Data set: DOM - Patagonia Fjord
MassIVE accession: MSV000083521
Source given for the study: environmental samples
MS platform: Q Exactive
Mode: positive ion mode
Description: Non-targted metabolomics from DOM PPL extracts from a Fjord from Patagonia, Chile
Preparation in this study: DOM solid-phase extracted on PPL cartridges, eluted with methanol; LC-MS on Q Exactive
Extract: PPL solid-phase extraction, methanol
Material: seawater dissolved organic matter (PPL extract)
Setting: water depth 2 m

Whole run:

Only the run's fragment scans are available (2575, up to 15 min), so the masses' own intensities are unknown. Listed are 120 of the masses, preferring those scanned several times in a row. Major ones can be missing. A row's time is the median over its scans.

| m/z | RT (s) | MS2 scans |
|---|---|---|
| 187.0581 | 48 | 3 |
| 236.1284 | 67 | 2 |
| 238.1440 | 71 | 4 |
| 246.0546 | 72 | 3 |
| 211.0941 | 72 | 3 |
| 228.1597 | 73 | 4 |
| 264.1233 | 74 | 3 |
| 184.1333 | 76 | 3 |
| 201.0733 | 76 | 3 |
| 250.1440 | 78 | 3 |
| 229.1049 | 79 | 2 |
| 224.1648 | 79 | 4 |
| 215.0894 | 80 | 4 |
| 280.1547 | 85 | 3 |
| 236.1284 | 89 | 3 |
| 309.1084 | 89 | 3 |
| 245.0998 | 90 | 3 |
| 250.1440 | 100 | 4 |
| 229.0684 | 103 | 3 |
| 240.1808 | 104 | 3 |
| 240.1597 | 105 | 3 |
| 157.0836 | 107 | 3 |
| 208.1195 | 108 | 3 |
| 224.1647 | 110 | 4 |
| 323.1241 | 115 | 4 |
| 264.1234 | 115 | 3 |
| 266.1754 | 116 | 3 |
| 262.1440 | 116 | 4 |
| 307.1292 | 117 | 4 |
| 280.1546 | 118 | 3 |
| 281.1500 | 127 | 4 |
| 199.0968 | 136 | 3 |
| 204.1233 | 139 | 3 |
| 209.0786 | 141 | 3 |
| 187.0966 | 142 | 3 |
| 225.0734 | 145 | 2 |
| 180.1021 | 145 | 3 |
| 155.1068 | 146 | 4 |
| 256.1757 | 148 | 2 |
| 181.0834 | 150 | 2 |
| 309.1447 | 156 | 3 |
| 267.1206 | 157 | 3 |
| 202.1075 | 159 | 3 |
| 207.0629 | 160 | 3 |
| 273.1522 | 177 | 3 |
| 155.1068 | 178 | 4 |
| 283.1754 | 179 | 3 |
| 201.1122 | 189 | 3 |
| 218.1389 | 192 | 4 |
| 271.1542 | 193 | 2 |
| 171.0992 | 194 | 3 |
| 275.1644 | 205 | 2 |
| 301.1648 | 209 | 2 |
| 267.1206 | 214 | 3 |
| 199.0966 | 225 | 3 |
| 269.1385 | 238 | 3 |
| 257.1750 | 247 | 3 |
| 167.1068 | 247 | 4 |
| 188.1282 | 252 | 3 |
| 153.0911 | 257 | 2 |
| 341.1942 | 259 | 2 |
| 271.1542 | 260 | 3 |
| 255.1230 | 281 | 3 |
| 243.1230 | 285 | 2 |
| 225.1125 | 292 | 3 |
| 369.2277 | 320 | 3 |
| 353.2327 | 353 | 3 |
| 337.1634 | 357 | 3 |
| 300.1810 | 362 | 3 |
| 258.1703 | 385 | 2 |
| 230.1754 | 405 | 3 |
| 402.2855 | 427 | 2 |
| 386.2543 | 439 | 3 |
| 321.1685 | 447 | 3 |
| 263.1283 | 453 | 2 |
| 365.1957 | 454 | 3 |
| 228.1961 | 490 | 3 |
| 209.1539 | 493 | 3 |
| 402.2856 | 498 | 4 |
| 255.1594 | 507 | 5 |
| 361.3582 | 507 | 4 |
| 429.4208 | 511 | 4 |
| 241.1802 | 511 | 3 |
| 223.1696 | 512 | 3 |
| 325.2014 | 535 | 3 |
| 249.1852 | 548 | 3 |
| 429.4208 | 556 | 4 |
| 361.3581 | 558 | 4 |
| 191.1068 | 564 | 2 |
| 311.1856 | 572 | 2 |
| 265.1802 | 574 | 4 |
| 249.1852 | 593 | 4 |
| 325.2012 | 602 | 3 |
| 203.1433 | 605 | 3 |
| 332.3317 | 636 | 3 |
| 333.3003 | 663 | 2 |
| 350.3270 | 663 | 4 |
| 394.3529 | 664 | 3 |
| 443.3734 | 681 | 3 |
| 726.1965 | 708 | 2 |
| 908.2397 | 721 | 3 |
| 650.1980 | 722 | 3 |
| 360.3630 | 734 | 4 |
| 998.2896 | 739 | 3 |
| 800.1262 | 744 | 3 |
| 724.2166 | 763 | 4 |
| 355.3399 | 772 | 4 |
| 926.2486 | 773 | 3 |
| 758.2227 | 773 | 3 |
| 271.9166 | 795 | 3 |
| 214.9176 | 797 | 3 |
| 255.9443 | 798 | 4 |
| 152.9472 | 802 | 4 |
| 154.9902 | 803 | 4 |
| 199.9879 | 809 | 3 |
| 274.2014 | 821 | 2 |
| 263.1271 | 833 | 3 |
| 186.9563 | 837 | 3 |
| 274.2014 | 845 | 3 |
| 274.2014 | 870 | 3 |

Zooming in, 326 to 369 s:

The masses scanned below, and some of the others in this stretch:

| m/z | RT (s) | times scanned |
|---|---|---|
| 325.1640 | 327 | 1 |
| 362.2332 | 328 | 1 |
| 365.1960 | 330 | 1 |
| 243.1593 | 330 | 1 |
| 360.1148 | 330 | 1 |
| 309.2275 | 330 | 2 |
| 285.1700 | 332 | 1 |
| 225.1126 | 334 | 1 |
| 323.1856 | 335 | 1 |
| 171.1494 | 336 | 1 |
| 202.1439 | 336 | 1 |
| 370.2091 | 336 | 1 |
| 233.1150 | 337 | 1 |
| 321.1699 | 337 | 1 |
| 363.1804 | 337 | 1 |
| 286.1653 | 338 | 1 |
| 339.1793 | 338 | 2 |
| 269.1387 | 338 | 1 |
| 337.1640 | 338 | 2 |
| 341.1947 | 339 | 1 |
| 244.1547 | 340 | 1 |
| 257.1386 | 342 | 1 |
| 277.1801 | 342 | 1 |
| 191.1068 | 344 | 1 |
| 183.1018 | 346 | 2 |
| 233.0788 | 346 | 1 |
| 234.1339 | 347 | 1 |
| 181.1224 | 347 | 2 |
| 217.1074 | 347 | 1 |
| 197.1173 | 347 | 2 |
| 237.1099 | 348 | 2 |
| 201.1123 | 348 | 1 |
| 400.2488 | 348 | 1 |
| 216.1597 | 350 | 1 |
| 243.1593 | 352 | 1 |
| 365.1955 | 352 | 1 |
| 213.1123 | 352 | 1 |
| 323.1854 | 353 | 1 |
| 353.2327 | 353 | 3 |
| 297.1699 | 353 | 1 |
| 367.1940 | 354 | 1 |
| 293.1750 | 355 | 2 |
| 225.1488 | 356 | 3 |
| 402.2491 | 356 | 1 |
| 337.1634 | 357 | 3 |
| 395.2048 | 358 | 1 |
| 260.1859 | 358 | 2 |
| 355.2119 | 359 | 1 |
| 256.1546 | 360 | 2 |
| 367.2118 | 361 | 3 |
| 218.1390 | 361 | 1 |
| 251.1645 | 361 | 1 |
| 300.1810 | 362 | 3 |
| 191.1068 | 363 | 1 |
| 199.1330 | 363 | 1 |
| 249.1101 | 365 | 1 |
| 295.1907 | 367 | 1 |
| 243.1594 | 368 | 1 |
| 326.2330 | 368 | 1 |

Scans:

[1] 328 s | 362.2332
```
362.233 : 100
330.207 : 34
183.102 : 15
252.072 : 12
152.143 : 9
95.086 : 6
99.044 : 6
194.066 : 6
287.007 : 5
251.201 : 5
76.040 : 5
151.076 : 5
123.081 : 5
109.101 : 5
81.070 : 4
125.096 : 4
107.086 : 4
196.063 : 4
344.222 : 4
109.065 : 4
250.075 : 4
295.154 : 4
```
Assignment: Ion formula probably C21H32NO4+.
Annotated peaks: 362.233 C21H32NO4+ precursor; 344.222 C21H30NO3+; 330.207 C20H28NO3+; 251.201 C16H27O2+; 183.102 C10H15O3+; 152.143 C10H18N+; 151.076 C9H11O2+; 125.096 C8H13O+; 109.101 C8H13+; 109.065 C7H9O+; 107.086 C8H11+; 99.044 C5H7O2+; 95.086 C7H11+; 81.070 C6H9+; 76.040 C2H6NO2+

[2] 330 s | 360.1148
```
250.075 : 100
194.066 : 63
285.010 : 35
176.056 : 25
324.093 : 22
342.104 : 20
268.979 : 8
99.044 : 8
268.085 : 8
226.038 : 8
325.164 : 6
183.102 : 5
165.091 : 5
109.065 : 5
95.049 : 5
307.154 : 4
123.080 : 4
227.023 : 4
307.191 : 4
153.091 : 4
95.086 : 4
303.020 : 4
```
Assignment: Formula candidates: C12H26NO7S2+, score 0.78. The first would be C12H25NO7S2 as [M+H]+. Under C12H26NO7S2+: fragments: 342.104 C12H24NO6S2+, 324.093 C12H22NO5S2+, 268.085 C9H18NO6S+, 250.075 C9H16NO5S+, 226.038 C6H12NO6S+, 183.102 C10H15O3+, 165.091 C10H13O2+, 109.065 C7H9O+, 99.044 C5H7O2+, 95.049 C6H7O+. Losses from the precursor: H2O to 342.104, 2 H2O to 324.093.

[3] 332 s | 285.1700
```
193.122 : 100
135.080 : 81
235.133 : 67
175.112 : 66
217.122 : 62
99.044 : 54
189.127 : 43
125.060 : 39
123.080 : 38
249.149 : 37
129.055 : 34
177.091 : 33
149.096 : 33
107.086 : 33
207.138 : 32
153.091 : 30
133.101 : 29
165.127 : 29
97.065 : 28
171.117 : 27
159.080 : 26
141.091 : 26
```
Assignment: Composition C15H25O5+; not identified further.
Annotated peaks: 249.149 C15H21O3+; 235.133 C14H19O3+; 217.122 C14H17O2+; 207.138 C13H19O2+; 193.122 C12H17O2+; 189.127 C13H17O+; 175.112 C12H15O+; 171.117 C13H15+; 165.127 C11H17O+; 153.091 C9H13O2+; 141.091 C8H13O2+; 129.055 C6H9O3+; 125.060 C7H9O2+; 107.086 C8H11+; 99.044 C5H7O2+; 97.065 C6H9O+

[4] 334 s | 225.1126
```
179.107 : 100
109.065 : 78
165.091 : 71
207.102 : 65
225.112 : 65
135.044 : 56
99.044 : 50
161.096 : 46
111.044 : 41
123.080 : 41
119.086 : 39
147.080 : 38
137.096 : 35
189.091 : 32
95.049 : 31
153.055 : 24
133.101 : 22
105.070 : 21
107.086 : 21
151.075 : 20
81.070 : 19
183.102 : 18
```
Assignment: Composition C12H17O4+; not identified further.
Annotated peaks: 225.112 C12H17O4+ precursor; 207.102 C12H15O3+; 189.091 C12H13O2+; 183.102 C10H15O3+; 179.107 C11H15O2+; 165.091 C10H13O2+; 161.096 C11H13O+; 153.055 C8H9O3+; 151.075 C9H11O2+; 147.080 C10H11O+; 137.096 C9H13O+; 135.044 C8H7O2+; 119.086 C9H11+; 111.044 C6H7O2+; 109.065 C7H9O+; 107.086 C8H11+; 105.070 C8H9+; 99.044 C5H7O2+; 95.049 C6H7O+; 81.070 C6H9+

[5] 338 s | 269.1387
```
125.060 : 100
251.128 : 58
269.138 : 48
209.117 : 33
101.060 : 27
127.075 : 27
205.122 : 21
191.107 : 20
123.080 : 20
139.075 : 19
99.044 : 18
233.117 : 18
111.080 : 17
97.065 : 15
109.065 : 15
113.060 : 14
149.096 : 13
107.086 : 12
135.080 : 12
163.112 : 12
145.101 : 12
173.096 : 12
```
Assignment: Composition C14H21O5+; not identified further.
Annotated peaks: 269.138 C14H21O5+ precursor; 251.128 C14H19O4+; 233.117 C14H17O3+; 209.117 C12H17O3+; 205.122 C13H17O2+; 191.107 C12H15O2+; 173.096 C12H13O+; 163.112 C11H15O+; 145.101 C11H13+; 139.075 C8H11O2+; 127.075 C7H11O2+; 125.060 C7H9O2+; 113.060 C6H9O2+; 111.080 C7H11O+; 109.065 C7H9O+; 107.086 C8H11+; 101.060 C5H9O2+; 99.044 C5H7O2+; 97.065 C6H9O+

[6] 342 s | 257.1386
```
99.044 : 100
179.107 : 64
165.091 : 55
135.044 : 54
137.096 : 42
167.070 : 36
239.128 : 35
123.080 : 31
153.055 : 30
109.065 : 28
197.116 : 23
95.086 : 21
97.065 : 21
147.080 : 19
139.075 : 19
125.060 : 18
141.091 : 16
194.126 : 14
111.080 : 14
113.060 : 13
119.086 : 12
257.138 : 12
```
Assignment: Composition C13H21O5+; not identified further.
Annotated peaks: 257.138 C13H21O5+ precursor; 239.128 C13H19O4+; 197.116 C11H17O3+; 179.107 C11H15O2+; 167.070 C9H11O3+; 165.091 C10H13O2+; 153.055 C8H9O3+; 147.080 C10H11O+; 141.091 C8H13O2+; 139.075 C8H11O2+; 137.096 C9H13O+; 135.044 C8H7O2+; 125.060 C7H9O2+; 119.086 C9H11+; 113.060 C6H9O2+; 111.080 C7H11O+; 109.065 C7H9O+; 99.044 C5H7O2+; 97.065 C6H9O+; 95.086 C7H11+

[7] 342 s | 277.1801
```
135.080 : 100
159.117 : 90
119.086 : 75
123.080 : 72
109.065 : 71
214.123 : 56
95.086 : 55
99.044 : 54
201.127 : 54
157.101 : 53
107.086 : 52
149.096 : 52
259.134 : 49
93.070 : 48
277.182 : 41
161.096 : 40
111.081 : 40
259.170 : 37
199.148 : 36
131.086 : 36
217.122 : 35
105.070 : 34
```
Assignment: Composition C17H25O3+; not identified further.
Annotated peaks: 277.182 C17H25O3+ precursor; 259.170 C17H23O2+; 217.122 C14H17O2+; 201.127 C14H17O+; 199.148 C15H19+; 161.096 C11H13O+; 159.117 C12H15+; 157.101 C12H13+; 131.086 C10H11+; 119.086 C9H11+; 111.081 C7H11O+; 109.065 C7H9O+; 107.086 C8H11+; 105.070 C8H9+; 99.044 C5H7O2+; 95.086 C7H11+; 93.070 C7H9+

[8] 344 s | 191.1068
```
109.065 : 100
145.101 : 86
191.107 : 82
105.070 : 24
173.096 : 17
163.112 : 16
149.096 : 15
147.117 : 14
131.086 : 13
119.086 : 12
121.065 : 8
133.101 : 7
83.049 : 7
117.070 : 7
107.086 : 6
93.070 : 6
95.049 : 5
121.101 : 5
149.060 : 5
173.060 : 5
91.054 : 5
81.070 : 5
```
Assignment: Composition C12H15O2+; not identified further.
Annotated peaks: 191.107 C12H15O2+ precursor; 173.096 C12H13O+; 163.112 C11H15O+; 149.060 C9H9O2+; 147.117 C11H15+; 145.101 C11H13+; 131.086 C10H11+; 121.065 C8H9O+; 119.086 C9H11+; 117.070 C9H9+; 109.065 C7H9O+; 107.086 C8H11+; 105.070 C8H9+; 95.049 C6H7O+; 93.070 C7H9+; 91.054 C7H7+; 83.049 C5H7O+; 81.070 C6H9+

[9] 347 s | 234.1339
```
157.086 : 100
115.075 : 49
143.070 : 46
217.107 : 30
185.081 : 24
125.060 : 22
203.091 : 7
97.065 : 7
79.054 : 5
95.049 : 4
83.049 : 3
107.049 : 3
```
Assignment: Composition C10H20NO5+; not identified further.
Annotated peaks: 217.107 C10H17O5+; 203.091 C9H15O5+; 185.081 C9H13O4+; 157.086 C8H13O3+; 143.070 C7H11O3+; 125.060 C7H9O2+; 115.075 C6H11O2+; 97.065 C6H9O+; 79.054 C6H7+

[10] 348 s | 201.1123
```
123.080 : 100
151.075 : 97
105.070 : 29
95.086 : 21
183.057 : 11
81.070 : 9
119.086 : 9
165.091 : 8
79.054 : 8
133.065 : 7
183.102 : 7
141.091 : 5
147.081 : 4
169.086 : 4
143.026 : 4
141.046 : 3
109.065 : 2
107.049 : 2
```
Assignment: Composition C10H17O4+; not identified further.
Annotated peaks: 183.102 C10H15O3+; 165.091 C10H13O2+; 151.075 C9H11O2+; 141.091 C8H13O2+; 133.065 C9H9O+; 119.086 C9H11+; 105.070 C8H9+; 95.086 C7H11+; 81.070 C6H9+; 79.054 C6H7+

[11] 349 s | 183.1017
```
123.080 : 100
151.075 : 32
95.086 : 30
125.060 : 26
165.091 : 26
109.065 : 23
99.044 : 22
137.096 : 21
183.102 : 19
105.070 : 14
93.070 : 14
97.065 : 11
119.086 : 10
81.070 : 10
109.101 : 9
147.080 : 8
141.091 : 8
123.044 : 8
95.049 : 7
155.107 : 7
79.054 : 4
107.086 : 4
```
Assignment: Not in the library, but it fragments like a known compound (COc1ccc(OC)c(CCN)c1) offset by +0.9840 = +O -HN. Likely C10H14O3, observed as [M+H]+. The formula is firmer than the structure.
Annotated peaks: 183.102 C10H15O3+ precursor; 165.091 C10H13O2+; 151.075 C9H11O2+; 147.080 C10H11O+; 141.091 C8H13O2+; 137.096 C9H13O+; 125.060 C7H9O2+; 123.044 C7H7O2+; 119.086 C9H11+; 109.101 C8H13+; 109.065 C7H9O+; 107.086 C8H11+; 105.070 C8H9+; 97.065 C6H9O+; 95.086 C7H11+; 93.070 C7H9+; 81.070 C6H9+; 79.054 C6H7+

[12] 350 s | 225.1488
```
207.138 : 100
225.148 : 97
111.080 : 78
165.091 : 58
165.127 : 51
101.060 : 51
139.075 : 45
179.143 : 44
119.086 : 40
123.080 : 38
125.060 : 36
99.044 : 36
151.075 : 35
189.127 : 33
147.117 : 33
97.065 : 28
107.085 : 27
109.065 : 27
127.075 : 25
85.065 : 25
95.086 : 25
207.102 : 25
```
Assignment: Composition C13H21O3+; not identified further.
Annotated peaks: 225.148 C13H21O3+ precursor; 207.138 C13H19O2+; 189.127 C13H17O+; 179.143 C12H19O+; 165.127 C11H17O+; 165.091 C10H13O2+; 151.075 C9H11O2+; 147.117 C11H15+; 139.075 C8H11O2+; 127.075 C7H11O2+; 125.060 C7H9O2+; 119.086 C9H11+; 111.080 C7H11O+; 109.065 C7H9O+; 107.085 C8H11+; 101.060 C5H9O2+; 99.044 C5H7O2+; 97.065 C6H9O+; 95.086 C7H11+; 85.065 C5H9O+

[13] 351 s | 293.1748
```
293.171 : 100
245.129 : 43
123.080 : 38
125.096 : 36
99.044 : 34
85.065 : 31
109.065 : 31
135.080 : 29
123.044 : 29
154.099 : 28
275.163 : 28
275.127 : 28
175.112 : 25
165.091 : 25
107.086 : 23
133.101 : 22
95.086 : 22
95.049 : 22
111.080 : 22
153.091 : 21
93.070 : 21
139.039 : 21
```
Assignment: Composition C17H25O4+; not identified further.
Annotated peaks: 175.112 C12H15O+; 165.091 C10H13O2+; 153.091 C9H13O2+; 139.039 C7H7O3+; 125.096 C8H13O+; 123.044 C7H7O2+; 111.080 C7H11O+; 109.065 C7H9O+; 107.086 C8H11+; 99.044 C5H7O2+; 95.086 C7H11+; 95.049 C6H7O+; 93.070 C7H9+; 85.065 C5H9O+

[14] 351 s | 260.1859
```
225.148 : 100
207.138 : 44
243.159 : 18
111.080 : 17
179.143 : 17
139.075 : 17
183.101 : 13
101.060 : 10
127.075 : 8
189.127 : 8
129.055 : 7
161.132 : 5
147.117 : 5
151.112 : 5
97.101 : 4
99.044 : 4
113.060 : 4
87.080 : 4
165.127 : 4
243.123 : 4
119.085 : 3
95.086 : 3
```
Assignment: C13H26NO4+; most likely C13H22O4 as [M+NH4]+. No structure assigned.
Annotated peaks: 243.159 C13H23O4+; 225.148 C13H21O3+; 207.138 C13H19O2+; 189.127 C13H17O+; 183.101 C10H15O3+; 179.143 C12H19O+; 165.127 C11H17O+; 161.132 C12H17+; 151.112 C10H15O+; 147.117 C11H15+; 139.075 C8H11O2+; 129.055 C6H9O3+; 127.075 C7H11O2+; 113.060 C6H9O2+; 111.080 C7H11O+; 101.060 C5H9O2+; 99.044 C5H7O2+; 97.101 C7H13+; 87.080 C5H11O+

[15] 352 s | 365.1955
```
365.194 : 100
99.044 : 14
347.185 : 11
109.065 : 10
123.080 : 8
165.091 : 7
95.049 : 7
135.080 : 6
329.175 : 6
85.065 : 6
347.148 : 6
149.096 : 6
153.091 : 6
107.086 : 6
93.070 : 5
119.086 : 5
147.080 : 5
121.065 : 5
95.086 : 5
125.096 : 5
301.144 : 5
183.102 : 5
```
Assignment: Composition C20H29O6+; not identified further.
Annotated peaks: 365.194 C20H29O6+ precursor; 347.185 C20H27O5+; 329.175 C20H25O4+; 301.144 C18H21O4+; 183.102 C10H15O3+; 165.091 C10H13O2+; 153.091 C9H13O2+; 147.080 C10H11O+; 125.096 C8H13O+; 121.065 C8H9O+; 119.086 C9H11+; 109.065 C7H9O+; 107.086 C8H11+; 99.044 C5H7O2+; 95.086 C7H11+; 95.049 C6H7O+; 93.070 C7H9+; 85.065 C5H9O+

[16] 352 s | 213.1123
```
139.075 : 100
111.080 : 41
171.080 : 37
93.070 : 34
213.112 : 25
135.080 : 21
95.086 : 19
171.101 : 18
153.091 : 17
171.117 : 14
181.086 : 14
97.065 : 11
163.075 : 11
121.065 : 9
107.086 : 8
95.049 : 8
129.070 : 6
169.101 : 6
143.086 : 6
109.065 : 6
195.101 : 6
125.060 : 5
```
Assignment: Composition C11H17O4+; not identified further.
Annotated peaks: 213.112 C11H17O4+ precursor; 195.101 C11H15O3+; 181.086 C10H13O3+; 171.101 C9H15O3+; 163.075 C10H11O2+; 153.091 C9H13O2+; 139.075 C8H11O2+; 129.070 C10H9+; 125.060 C7H9O2+; 121.065 C8H9O+; 111.080 C7H11O+; 109.065 C7H9O+; 107.086 C8H11+; 97.065 C6H9O+; 95.086 C7H11+; 95.049 C6H7O+; 93.070 C7H9+

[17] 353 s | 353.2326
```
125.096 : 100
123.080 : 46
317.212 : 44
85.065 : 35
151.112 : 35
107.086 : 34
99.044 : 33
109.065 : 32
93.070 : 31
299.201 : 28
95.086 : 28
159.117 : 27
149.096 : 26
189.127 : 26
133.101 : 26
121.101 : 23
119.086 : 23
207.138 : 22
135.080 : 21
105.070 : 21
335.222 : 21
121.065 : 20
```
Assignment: C20H33O5+; most likely C20H32O5 as [M+H]+. No structure assigned.
Annotated peaks: 335.222 C20H31O4+; 317.212 C20H29O3+; 299.201 C20H27O2+; 207.138 C13H19O2+; 189.127 C13H17O+; 159.117 C12H15+; 151.112 C10H15O+; 125.096 C8H13O+; 121.065 C8H9O+; 119.086 C9H11+; 109.065 C7H9O+; 107.086 C8H11+; 105.070 C8H9+; 99.044 C5H7O2+; 95.086 C7H11+; 93.070 C7H9+; 85.065 C5H9O+

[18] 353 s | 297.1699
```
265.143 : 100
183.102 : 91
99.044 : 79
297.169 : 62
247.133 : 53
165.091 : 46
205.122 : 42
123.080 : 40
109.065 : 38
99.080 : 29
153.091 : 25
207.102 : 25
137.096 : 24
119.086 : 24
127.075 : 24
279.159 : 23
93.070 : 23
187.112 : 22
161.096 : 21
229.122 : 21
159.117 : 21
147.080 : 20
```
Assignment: Composition C16H25O5+; not identified further.
Annotated peaks: 297.169 C16H25O5+ precursor; 279.159 C16H23O4+; 265.143 C15H21O4+; 247.133 C15H19O3+; 229.122 C15H17O2+; 207.102 C12H15O3+; 205.122 C13H17O2+; 187.112 C13H15O+; 183.102 C10H15O3+; 165.091 C10H13O2+; 161.096 C11H13O+; 159.117 C12H15+; 153.091 C9H13O2+; 147.080 C10H11O+; 137.096 C9H13O+; 127.075 C7H11O2+; 119.086 C9H11+; 109.065 C7H9O+; 99.080 C6H11O+; 99.044 C5H7O2+; 93.070 C7H9+

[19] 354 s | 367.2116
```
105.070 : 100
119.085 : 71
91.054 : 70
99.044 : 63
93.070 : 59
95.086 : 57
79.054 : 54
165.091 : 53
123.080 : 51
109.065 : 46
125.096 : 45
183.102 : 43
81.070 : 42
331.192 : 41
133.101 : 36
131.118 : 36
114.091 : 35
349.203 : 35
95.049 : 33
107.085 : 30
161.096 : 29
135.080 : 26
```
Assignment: Composition C20H31O6+; not identified further.
Annotated peaks: 183.102 C10H15O3+; 165.091 C10H13O2+; 161.096 C11H13O+; 125.096 C8H13O+; 119.085 C9H11+; 109.065 C7H9O+; 107.085 C8H11+; 105.070 C8H9+; 99.044 C5H7O2+; 95.086 C7H11+; 95.049 C6H7O+; 93.070 C7H9+; 91.054 C7H7+; 81.070 C6H9+; 79.054 C6H7+

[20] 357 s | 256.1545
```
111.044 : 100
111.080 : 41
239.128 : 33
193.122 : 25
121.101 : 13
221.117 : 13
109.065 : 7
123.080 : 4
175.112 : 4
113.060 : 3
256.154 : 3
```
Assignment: Composition C13H22NO4+; not identified further.
Annotated peaks: 256.154 C13H22NO4+ precursor; 239.128 C13H19O4+; 221.117 C13H17O3+; 193.122 C12H17O2+; 111.080 C7H11O+; 111.044 C6H7O2+; 109.065 C7H9O+

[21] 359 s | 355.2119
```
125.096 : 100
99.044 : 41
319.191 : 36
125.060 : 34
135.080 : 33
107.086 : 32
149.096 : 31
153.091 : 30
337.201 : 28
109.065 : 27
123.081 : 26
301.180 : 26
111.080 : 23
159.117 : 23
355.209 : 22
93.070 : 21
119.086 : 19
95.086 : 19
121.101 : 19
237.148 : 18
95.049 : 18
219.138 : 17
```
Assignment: Composition C19H31O6+; not identified further.
Annotated peaks: 355.209 C19H31O6+ precursor; 337.201 C19H29O5+; 319.191 C19H27O4+; 301.180 C19H25O3+; 237.148 C14H21O3+; 219.138 C14H19O2+; 159.117 C12H15+; 153.091 C9H13O2+; 125.096 C8H13O+; 125.060 C7H9O2+; 119.086 C9H11+; 111.080 C7H11O+; 109.065 C7H9O+; 107.086 C8H11+; 99.044 C5H7O2+; 95.086 C7H11+; 95.049 C6H7O+; 93.070 C7H9+

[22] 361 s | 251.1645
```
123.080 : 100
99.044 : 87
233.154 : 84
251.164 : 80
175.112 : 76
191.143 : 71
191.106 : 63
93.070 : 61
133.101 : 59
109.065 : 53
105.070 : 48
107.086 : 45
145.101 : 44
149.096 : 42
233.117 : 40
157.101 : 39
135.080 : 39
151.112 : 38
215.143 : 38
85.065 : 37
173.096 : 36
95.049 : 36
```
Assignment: Composition C15H23O3+; not identified further.
Annotated peaks: 251.164 C15H23O3+ precursor; 233.154 C15H21O2+; 215.143 C15H19O+; 191.143 C13H19O+; 191.106 C12H15O2+; 175.112 C12H15O+; 173.096 C12H13O+; 157.101 C12H13+; 151.112 C10H15O+; 145.101 C11H13+; 109.065 C7H9O+; 107.086 C8H11+; 105.070 C8H9+; 99.044 C5H7O2+; 95.049 C6H7O+; 93.070 C7H9+; 85.065 C5H9O+

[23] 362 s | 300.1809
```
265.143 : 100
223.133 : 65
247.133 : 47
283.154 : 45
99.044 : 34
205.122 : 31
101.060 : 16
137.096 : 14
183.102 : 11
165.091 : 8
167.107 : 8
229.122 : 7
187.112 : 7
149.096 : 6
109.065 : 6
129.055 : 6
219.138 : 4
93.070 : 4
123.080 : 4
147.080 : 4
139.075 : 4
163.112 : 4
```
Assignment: C15H26NO5+; most likely C15H22O5 as [M+NH4]+. No structure assigned.
Structure candidates for C15H22O5 [M+NH4]+, most likely first: 0.13 2,5,8,11,14-Pentadecanepentone, CC(=O)CCC(=O)CCC(=O)CCC(=O)CCC(C)=O; 0.87 none of these
Annotated peaks: 283.154 C15H23O5+; 265.143 C15H21O4+; 247.133 C15H19O3+; 229.122 C15H17O2+; 223.133 C13H19O3+; 219.138 C14H19O2+; 205.122 C13H17O2+; 187.112 C13H15O+; 183.102 C10H15O3+; 167.107 C10H15O2+; 165.091 C10H13O2+; 137.096 C9H13O+; 129.055 C6H9O3+; 109.065 C7H9O+; 101.060 C5H9O2+; 99.044 C5H7O2+; 93.070 C7H9+

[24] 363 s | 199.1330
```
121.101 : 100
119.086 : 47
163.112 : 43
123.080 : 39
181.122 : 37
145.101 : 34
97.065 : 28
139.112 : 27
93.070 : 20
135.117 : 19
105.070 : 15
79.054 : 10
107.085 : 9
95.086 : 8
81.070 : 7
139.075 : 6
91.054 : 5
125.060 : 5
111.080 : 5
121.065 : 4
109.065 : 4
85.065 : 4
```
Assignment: C11H19O3+; most likely C11H18O3 as [M+H]+. No structure assigned.
Annotated peaks: 181.122 C11H17O2+; 163.112 C11H15O+; 145.101 C11H13+; 139.112 C9H15O+; 139.075 C8H11O2+; 135.117 C10H15+; 125.060 C7H9O2+; 121.065 C8H9O+; 119.086 C9H11+; 111.080 C7H11O+; 109.065 C7H9O+; 107.085 C8H11+; 105.070 C8H9+; 97.065 C6H9O+; 95.086 C7H11+; 93.070 C7H9+; 91.054 C7H7+; 85.065 C5H9O+; 81.070 C6H9+; 79.054 C6H7+

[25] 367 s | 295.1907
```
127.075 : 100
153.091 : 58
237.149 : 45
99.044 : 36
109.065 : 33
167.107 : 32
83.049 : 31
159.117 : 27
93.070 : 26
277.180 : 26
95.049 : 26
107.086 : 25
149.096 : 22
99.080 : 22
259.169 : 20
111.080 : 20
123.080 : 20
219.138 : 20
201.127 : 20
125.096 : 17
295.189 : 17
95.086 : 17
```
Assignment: C17H27O4+; most likely C17H26O4 as [M+H]+. No structure assigned.
Annotated peaks: 295.189 C17H27O4+ precursor; 277.180 C17H25O3+; 259.169 C17H23O2+; 237.149 C14H21O3+; 219.138 C14H19O2+; 201.127 C14H17O+; 167.107 C10H15O2+; 159.117 C12H15+; 153.091 C9H13O2+; 127.075 C7H11O2+; 125.096 C8H13O+; 111.080 C7H11O+; 109.065 C7H9O+; 107.086 C8H11+; 99.080 C6H11O+; 99.044 C5H7O2+; 95.086 C7H11+; 95.049 C6H7O+; 93.070 C7H9+; 83.049 C5H7O+

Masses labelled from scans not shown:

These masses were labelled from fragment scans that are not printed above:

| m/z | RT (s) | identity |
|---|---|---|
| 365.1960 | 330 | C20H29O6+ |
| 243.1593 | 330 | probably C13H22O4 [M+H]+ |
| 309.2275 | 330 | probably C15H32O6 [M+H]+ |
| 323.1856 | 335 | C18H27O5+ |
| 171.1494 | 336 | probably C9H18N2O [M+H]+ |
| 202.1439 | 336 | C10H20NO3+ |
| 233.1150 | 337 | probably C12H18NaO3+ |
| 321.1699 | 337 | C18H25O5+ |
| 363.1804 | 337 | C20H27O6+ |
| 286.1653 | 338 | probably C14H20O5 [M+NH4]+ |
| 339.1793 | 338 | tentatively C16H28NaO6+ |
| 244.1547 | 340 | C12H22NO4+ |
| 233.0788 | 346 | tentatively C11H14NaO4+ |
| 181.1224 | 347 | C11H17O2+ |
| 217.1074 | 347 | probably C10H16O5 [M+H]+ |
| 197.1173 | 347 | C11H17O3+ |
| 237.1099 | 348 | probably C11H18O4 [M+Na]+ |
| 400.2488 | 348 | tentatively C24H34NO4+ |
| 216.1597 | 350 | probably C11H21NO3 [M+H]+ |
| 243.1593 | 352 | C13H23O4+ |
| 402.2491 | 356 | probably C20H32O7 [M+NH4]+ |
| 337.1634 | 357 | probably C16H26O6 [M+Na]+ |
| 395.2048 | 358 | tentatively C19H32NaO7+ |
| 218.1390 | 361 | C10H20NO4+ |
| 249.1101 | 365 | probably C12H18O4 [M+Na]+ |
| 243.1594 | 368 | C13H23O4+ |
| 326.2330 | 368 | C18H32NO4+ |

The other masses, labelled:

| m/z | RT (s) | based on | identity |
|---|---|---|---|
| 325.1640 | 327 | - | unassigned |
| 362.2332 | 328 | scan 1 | tentatively C21H32NO4+ |
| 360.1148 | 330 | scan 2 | unassigned |
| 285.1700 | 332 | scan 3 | C15H25O5+ |
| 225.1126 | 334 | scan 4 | C12H17O4+ |
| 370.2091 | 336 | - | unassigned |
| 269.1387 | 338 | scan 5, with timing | probably [M+H]+ of the molecule that gives 286.1653 (C14H20O5) |
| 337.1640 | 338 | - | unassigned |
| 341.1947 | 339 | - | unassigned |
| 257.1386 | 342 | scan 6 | C13H21O5+ |
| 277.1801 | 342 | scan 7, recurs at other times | C17H25O3+ (perhaps background, or a peak's tail) |
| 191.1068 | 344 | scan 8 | C12H15O2+ |
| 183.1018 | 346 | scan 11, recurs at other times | probably C10H14O3 [M+H]+ (perhaps background, or a peak's tail) |
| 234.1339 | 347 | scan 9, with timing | probably [M+NH4]+ of the molecule that gives 217.1074 (C10H16O5) |
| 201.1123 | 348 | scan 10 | C10H17O4+ |
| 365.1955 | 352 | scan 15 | C20H29O6+ |
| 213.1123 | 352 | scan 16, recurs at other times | C11H17O4+ (perhaps background, or a peak's tail) |
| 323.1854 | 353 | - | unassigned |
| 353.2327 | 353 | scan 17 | probably C20H32O5 [M+H]+ |
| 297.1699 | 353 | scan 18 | C16H25O5+ |
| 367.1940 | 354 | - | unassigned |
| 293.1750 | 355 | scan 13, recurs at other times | C17H25O4+ (perhaps background, or a peak's tail) |
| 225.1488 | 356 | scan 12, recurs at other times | C13H21O3+ (perhaps background, or a peak's tail) |
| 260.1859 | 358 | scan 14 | probably C13H22O4 [M+NH4]+ |
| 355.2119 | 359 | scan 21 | C19H31O6+ |
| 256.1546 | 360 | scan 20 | C13H22NO4+ |
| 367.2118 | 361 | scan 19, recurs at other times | C20H31O6+ (perhaps background, or a peak's tail) |
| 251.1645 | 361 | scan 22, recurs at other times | C15H23O3+ (perhaps background, or a peak's tail) |
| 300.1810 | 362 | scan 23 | probably C15H22O5 [M+NH4]+ |
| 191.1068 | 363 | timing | probably [M+H-2H2O]+ of the molecule that gives 249.1101 (C12H18O4) |
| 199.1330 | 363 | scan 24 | probably C11H18O3 [M+H]+ |
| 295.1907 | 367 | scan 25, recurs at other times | probably C17H26O4 [M+H]+ (perhaps background, or a peak's tail) |

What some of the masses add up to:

- At 338 s, 2 masses probably come from one molecule, C14H20O5: 286.1653 [M+NH4]+ and 269.1387 [M+H]+.
- At 347 s, 2 masses probably come from one molecule, C10H16O5: 217.1074 [M+H]+ and 234.1339 [M+NH4]+.
- At 365 s, 2 masses probably come from one molecule, C12H18O4: 249.1101 [M+Na]+ and 191.1068 [M+H-2H2O]+.